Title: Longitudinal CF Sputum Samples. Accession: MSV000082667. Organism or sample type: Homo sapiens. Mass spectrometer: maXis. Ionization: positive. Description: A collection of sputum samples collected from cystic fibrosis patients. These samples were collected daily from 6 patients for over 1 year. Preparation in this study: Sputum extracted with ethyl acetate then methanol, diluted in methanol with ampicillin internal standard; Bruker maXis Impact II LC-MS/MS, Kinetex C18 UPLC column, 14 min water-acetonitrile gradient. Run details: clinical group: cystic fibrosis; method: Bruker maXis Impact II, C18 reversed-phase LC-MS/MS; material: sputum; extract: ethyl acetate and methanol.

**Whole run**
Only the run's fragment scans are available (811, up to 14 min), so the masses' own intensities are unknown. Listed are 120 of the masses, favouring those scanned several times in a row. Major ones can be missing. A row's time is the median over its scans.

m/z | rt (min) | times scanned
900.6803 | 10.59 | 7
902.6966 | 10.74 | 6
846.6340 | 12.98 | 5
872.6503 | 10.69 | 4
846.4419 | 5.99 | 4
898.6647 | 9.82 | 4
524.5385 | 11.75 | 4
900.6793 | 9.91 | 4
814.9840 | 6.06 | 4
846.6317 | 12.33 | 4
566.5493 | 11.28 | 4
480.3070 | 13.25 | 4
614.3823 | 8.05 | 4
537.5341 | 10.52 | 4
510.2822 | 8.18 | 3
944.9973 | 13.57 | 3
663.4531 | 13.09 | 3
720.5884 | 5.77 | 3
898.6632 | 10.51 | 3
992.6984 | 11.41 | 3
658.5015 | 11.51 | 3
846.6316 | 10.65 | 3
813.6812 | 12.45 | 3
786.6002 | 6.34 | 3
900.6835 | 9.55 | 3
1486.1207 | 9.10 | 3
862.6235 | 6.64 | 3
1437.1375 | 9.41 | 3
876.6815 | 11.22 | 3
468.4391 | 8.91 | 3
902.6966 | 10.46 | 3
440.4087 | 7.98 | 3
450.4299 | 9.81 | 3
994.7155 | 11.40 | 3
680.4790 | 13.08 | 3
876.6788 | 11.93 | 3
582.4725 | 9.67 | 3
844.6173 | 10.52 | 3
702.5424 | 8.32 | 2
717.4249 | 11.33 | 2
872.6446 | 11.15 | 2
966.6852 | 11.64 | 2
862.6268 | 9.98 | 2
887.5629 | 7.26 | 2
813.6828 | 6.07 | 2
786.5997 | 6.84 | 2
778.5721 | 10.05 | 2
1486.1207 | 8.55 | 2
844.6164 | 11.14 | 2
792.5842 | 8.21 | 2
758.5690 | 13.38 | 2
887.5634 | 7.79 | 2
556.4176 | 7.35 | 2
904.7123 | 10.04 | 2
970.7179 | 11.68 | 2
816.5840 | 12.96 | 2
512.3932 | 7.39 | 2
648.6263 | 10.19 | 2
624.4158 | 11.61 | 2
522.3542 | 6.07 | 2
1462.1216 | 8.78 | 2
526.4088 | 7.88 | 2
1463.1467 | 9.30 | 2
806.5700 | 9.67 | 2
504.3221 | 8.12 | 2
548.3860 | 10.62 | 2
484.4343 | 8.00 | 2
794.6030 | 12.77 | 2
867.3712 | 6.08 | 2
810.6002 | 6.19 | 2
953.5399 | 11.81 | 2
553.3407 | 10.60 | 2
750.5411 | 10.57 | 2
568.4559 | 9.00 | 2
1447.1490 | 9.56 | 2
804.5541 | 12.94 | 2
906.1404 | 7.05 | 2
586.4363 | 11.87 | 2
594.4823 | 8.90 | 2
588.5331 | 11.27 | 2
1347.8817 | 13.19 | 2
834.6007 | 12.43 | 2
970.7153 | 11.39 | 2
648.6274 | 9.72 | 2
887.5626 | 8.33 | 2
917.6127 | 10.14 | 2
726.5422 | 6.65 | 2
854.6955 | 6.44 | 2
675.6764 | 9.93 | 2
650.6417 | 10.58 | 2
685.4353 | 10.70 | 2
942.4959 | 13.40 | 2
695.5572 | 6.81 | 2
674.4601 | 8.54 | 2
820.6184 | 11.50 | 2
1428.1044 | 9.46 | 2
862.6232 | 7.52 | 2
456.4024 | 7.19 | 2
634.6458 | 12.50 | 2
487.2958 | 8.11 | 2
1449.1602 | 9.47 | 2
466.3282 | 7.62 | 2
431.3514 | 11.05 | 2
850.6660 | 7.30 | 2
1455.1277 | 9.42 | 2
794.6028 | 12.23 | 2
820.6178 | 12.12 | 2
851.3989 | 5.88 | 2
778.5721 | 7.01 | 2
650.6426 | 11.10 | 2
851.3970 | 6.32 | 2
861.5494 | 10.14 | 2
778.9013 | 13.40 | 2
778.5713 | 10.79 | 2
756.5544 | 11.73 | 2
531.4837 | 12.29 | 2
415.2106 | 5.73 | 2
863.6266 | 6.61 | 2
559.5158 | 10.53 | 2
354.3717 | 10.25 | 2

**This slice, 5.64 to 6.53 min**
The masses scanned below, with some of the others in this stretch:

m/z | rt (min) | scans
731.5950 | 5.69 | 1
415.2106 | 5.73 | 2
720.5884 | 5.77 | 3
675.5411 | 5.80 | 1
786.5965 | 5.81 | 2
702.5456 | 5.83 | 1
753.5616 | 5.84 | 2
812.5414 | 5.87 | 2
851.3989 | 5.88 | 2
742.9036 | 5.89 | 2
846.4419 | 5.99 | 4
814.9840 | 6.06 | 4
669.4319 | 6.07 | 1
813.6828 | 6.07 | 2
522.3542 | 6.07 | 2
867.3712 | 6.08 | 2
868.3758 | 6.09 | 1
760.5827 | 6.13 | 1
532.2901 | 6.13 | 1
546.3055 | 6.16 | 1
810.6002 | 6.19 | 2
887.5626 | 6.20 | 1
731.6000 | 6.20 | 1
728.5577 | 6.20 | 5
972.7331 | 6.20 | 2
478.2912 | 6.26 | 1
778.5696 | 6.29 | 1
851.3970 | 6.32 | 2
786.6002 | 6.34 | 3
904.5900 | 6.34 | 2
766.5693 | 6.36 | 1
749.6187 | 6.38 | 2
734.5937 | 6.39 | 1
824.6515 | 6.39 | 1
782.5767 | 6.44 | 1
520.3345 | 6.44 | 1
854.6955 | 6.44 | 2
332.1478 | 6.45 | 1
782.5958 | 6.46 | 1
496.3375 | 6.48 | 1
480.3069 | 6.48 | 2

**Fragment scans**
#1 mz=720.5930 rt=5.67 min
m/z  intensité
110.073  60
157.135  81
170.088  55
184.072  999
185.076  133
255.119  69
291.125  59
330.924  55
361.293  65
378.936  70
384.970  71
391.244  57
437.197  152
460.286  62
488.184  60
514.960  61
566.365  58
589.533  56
[M+H]+ of PC O-32:0, C40H82NO7P (rule-based lipid annotation).

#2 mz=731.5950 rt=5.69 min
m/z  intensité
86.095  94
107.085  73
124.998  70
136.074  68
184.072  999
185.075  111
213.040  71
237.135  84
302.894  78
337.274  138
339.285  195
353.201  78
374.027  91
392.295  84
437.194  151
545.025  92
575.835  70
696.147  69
By mass alone: 107.085 C8H11+, 86.095 C5H12N+.

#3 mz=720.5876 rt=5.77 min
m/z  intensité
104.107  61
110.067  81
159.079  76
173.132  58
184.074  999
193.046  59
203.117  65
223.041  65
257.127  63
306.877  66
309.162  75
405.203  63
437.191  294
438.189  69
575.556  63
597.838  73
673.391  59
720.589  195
Level 3: PC O-32:0 | C40H82NO7P | [M+H]+.
Peak formulas, by exact mass: 720.589 C40H83NO7P+ precursor | 575.556 C35H76O3P+ | 257.127 C13H22O3P+ | 173.132 C13H17+ | 159.079 C11H11O+ | 104.107 C5H14NO+

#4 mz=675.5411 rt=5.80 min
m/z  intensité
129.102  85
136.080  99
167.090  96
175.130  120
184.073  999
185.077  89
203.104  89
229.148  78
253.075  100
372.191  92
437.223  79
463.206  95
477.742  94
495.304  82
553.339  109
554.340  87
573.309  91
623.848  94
Ion C37H76N2O6P+, likely [M+H]+ of C37H75N2O6P; structure open. (p = 0.85).
Peak formulas, by exact mass: 129.102 C6H13N2O+

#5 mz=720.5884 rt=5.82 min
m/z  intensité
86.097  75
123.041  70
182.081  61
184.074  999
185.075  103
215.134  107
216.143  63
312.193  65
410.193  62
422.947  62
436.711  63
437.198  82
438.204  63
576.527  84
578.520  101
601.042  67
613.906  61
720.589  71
Lipid: PC O-32:0 (C40H82NO7P, [M+H]+).
Peak formulas, by exact mass: 720.589 C40H83NO7P+ precursor | 182.081 C9H12NO3+ | 86.097 C5H12N+

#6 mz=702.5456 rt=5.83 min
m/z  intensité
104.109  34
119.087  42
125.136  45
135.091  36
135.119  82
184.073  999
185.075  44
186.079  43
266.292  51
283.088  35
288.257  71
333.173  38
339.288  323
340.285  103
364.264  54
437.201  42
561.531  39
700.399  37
Tentative composition C39H77NO7P+. (p = 0.90). Likely class: Glycerophospholipids. This scan alone may not settle the call.
Peak formulas, by exact mass: 364.264 C25H34NO+ | 340.285 C20H38NO3+ | 339.288 C21H39O3+

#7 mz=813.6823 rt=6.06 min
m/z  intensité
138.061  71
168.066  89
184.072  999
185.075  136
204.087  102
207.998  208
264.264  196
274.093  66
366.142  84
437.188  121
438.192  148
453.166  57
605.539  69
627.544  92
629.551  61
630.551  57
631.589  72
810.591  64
Fragments are those of a sphingomyelin. Mass fits SM 42:2;O2, C47H93N2O6P, as [M+H]+. Only the total of carbons and double bonds is known.
Peak formulas, by exact mass: 627.544 C38H76O4P+ | 207.998 C5H7NO6P+ | 168.066 C8H10NO3+

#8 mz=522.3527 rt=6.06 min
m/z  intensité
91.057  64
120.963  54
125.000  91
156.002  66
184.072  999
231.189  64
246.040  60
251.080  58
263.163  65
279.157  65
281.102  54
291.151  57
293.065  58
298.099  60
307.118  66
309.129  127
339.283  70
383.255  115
Composition C26H53NO7P+; not identified further. (p = 0.94). Likely class: Glycerophospholipids.
Peak formulas, by exact mass: 383.255 C18H40O6P+ | 279.157 C16H23O4+ | 263.163 C16H23O3+ | 125.000 C2H6O4P+

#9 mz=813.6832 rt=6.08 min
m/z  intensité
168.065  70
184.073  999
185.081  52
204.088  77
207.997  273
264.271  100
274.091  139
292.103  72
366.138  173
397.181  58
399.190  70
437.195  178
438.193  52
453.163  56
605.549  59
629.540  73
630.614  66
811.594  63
Lipid: SM 42:2;O2 (C47H93N2O6P, [M+H]+).
Peak formulas, by exact mass: 168.065 C8H10NO3+

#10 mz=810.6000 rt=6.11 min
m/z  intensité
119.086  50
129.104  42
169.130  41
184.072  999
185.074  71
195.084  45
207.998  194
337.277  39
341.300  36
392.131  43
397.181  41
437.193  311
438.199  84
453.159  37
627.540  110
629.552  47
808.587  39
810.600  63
Level 3: PC 38:4 | C46H84NO8P | [M+H]+.
Peak formulas, by exact mass: 810.600 C46H85NO8P+ precursor | 629.552 C41H73O4+ | 119.086 C9H11+

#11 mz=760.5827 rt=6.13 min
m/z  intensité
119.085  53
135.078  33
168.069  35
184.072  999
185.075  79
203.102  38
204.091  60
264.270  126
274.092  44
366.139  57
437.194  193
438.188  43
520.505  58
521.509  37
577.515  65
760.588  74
phosphatidylcholine; PC 34:1; C42H82NO8P; [M+H]+.
Peak formulas, by exact mass: 760.588 C42H83NO8P+ precursor | 520.505 C34H66NO2+ | 264.270 C18H34N+ | 119.085 C9H11+

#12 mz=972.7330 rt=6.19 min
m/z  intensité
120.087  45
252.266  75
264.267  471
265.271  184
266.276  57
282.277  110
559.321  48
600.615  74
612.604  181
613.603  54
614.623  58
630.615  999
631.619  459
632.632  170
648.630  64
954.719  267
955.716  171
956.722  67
Ion C54H102NO13+, likely [M+H]+ of C54H101NO13; structure open. (p = 0.97). Likely class: Sphingolipids.
Peak formulas, by exact mass: 954.719 C54H100NO12+ (loss of H2O) | 648.630 C42H82NO3+ | 632.632 C42H82NO2+ | 630.615 C42H80NO2+ | 614.623 C42H80NO+ | 612.604 C42H78NO+ | 282.277 C18H36NO+ | 264.267 C18H34N+ | 252.266 C17H34N+

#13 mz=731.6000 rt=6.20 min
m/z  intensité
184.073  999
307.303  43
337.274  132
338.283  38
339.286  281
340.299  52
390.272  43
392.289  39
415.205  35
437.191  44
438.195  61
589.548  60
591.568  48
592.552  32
Tentative formulas, best first: C41H84N2O6P+ 0.10.

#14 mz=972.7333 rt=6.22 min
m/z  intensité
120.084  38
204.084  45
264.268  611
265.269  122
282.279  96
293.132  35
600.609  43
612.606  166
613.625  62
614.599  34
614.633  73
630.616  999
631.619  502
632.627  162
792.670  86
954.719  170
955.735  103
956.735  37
Ion C54H102NO13+, likely [M+H]+ of C54H101NO13; structure open. (p = 0.96). Likely class: Sphingolipids.
Peak formulas, by exact mass: 954.719 C54H100NO12+ (loss of H2O) | 792.670 C48H90NO7+ | 632.627 C42H82NO2+ | 630.616 C42H80NO2+ | 613.625 C43H81O+ | 612.606 C42H78NO+ | 600.609 C41H78NO+ | 282.279 C18H36NO+ | 264.268 C18H34N+

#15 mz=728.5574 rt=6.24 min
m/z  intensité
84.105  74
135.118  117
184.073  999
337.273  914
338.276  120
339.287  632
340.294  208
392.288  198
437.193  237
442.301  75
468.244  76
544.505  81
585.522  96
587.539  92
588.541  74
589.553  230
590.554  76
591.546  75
Composition C41H79NO7P+; not identified further. (p = 1.00).
Peak formulas, by exact mass: 591.546 C35H76O4P+ | 589.553 C39H73O3+ | 587.539 C39H71O3+ | 585.522 C39H69O3+ | 544.505 C36H66NO2+ | 392.288 C20H43NO4P+ | 339.287 C21H39O3+ | 337.273 C21H37O3+

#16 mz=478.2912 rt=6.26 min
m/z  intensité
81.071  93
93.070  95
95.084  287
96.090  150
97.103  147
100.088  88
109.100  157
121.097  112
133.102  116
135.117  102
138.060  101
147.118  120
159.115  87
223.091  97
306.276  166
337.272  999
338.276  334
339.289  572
LPE 18:2, C23H44NO7P, [M+H]+; lysophosphatidylethanolamine by its class-specific fragments. The chain is known only by its carbons and double bonds.
Peak formulas, by exact mass: 339.289 C21H39O3+ | 337.272 C21H37O3+ | 306.276 C20H36NO+ | 159.115 C12H15+ | 147.118 C11H15+ | 135.117 C10H15+ | 109.100 C8H13+ | 95.084 C7H11+ | 93.070 C7H9+ | 81.071 C6H9+

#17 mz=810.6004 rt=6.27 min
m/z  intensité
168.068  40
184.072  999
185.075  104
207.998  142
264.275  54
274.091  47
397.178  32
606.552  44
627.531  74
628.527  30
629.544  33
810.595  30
Ion C46H85NO8P+, likely [M+H]+ of C46H84NO8P; structure open. (p = 0.90). Likely class: Glycerophospholipids.
Peak formulas, by exact mass: 810.595 C46H85NO8P+ precursor | 627.531 C41H71O4+ | 606.552 C35H77NO4P+ | 207.998 C5H7NO6P+

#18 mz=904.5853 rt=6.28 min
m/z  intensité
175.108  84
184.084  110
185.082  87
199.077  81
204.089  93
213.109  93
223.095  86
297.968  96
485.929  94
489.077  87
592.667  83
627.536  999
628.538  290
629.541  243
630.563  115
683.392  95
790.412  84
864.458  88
Tentative composition C47H87NO13P+. This ion alone may not settle the call. (p = 0.72).
Peak formulas, by exact mass: 627.536 C41H71O4+ | 223.095 C12H15O4+ | 185.082 C9H13O4+

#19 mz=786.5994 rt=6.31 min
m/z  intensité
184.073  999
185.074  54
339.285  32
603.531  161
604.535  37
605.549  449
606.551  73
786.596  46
Lipid: PC 36:2 (C44H84NO8P, [M+H]+).
Peak formulas, by exact mass: 786.596 C44H85NO8P+ precursor | 605.549 C39H73O4+ | 603.531 C39H71O4+

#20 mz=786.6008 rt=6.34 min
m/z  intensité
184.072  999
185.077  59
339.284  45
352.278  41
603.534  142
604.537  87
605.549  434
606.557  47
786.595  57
PC 36:2, C44H84NO8P, [M+H]+; phosphatidylcholine by its class-specific fragments.
Peak formulas, by exact mass: 786.595 C44H85NO8P+ precursor | 605.549 C39H73O4+ | 604.537 C35H75NO4P+ | 603.534 C39H71O4+

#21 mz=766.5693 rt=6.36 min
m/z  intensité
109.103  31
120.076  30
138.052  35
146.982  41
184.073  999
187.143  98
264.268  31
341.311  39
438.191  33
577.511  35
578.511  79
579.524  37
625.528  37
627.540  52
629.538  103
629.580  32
Tentative composition C44H81NO7P+. (p = 0.75).
Peak formulas, by exact mass: 578.511 C36H68NO4+

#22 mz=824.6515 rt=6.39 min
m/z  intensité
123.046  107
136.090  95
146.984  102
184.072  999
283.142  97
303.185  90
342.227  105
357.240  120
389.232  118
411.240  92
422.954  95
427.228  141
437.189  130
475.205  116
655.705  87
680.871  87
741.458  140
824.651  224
Tentative composition C48H91NO7P+. (p = 0.58).
Peak formulas, by exact mass: 824.651 C48H91NO7P+ precursor | 655.705 C47H91+ | 146.984 C4H4O4P+

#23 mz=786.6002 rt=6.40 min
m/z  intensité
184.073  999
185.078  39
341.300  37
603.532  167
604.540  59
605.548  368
phosphatidylcholine; PC 36:2; C44H84NO8P; [M+H]+.
Peak formulas, by exact mass: 605.548 C39H73O4+ | 603.532 C39H71O4+

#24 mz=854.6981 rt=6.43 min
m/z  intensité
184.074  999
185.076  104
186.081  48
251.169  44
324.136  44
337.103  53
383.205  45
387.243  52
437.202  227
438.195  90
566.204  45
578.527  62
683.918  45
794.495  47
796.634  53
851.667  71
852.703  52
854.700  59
ether phosphatidylcholine; PC O-42:3; C50H96NO7P; [M+H]+.
Peak formulas, by exact mass: 854.700 C50H97NO7P+ precursor | 578.527 C33H73NO4P+

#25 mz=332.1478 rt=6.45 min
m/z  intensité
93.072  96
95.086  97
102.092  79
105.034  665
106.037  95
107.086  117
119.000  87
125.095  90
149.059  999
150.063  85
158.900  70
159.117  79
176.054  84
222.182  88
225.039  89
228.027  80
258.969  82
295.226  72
Diethylene glycol dibenzoate, O=C(OCCOCCOC(=O)c1ccccc1)c1ccccc1; C18H18O5, [M+NH4]+. No standard was run. (p = 0.91). Likely class: Benzene and substituted derivatives.
Candidates for C18H18O5 [M+NH4]+, with the chance of each: 0.91 Diethylene glycol dibenzoate, O=C(OCCOCCOC(=O)c1ccccc1)c1ccccc1 | 0.09 not listed
Peak formulas, by exact mass: 176.054 C6H10NO5+ | 159.117 C12H15+ | 149.059 C9H9O2+ | 125.095 C8H13O+ | 107.086 C8H11+ | 105.034 C7H5O+ benzoyl | 95.086 C7H11+

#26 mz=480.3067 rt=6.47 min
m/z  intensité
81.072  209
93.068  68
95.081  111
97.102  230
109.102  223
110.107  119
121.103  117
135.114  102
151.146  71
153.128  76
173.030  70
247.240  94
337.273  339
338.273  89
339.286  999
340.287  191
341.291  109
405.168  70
LPE 18:1, C23H46NO7P, [M+H]+; lysophosphatidylethanolamine by its class-specific fragments. Double-bond position and branching are not determined.
Peak formulas, by exact mass: 339.286 C21H39O3+ | 337.273 C21H37O3+ | 247.240 C18H31+ | 153.128 C10H17O+ | 109.102 C8H13+ | 97.102 C7H13+ | 93.068 C7H9+

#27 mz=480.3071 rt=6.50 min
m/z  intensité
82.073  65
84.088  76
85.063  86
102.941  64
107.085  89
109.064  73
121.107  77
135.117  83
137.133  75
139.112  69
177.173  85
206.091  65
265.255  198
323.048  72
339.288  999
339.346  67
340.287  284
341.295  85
lysophosphatidylethanolamine; LPE 18:1; C23H46NO7P; [M+H]+.
Peak formulas, by exact mass: 339.288 C21H39O3+ | 139.112 C9H15O+ | 137.133 C10H17+ | 135.117 C10H15+ | 109.064 C7H9O+ | 107.085 C8H11+ | 85.063 C5H9O+

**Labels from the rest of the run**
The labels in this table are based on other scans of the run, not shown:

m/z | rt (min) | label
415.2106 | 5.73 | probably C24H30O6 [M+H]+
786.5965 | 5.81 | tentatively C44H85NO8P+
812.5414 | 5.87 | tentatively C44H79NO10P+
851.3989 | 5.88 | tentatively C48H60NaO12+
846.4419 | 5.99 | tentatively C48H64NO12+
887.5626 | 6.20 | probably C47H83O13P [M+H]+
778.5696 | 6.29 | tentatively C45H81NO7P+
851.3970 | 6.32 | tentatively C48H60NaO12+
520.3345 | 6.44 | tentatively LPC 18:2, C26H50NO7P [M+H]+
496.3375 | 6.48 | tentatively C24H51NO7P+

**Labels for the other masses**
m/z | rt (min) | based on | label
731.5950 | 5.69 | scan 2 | unknown
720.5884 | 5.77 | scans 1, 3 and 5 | PC O-32:0, C40H82NO7P [M+H]+
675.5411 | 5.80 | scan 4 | probably C37H75N2O6P [M+H]+
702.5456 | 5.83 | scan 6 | tentatively C39H77NO7P+
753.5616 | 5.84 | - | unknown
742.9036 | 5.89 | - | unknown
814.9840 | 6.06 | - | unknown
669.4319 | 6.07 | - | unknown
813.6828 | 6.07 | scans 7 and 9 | SM 42:2;O2, C47H93N2O6P [M+H]+
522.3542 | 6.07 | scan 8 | C26H53NO7P+
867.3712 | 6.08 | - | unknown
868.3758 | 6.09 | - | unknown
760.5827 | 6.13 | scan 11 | PC 34:1, C42H82NO8P [M+H]+
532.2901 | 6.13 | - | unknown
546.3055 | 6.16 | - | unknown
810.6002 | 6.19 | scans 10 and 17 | PC 38:4, C46H84NO8P [M+H]+
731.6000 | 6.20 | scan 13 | unknown
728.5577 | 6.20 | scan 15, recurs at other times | C41H79NO7P+ (perhaps background, or a peak's tail)
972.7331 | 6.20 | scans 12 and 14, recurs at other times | probably C54H101NO13 [M+H]+ (perhaps background, or a peak's tail)
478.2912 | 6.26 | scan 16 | LPE 18:2, C23H44NO7P [M+H]+
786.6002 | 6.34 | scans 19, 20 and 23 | PC 36:2, C44H84NO8P [M+H]+
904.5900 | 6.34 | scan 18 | tentatively C47H87NO13P+
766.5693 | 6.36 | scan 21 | tentatively C44H81NO7P+
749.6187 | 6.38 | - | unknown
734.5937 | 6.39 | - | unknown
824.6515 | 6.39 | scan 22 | tentatively C48H91NO7P+
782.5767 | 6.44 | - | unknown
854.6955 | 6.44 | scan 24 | PC O-42:3, C50H96NO7P [M+H]+
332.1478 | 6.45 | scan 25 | Diethylene glycol dibenzoate, C18H18O5 [M+NH4]+, usually a lab contaminant
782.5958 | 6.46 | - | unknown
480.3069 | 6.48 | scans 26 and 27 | LPE 18:1, C23H46NO7P [M+H]+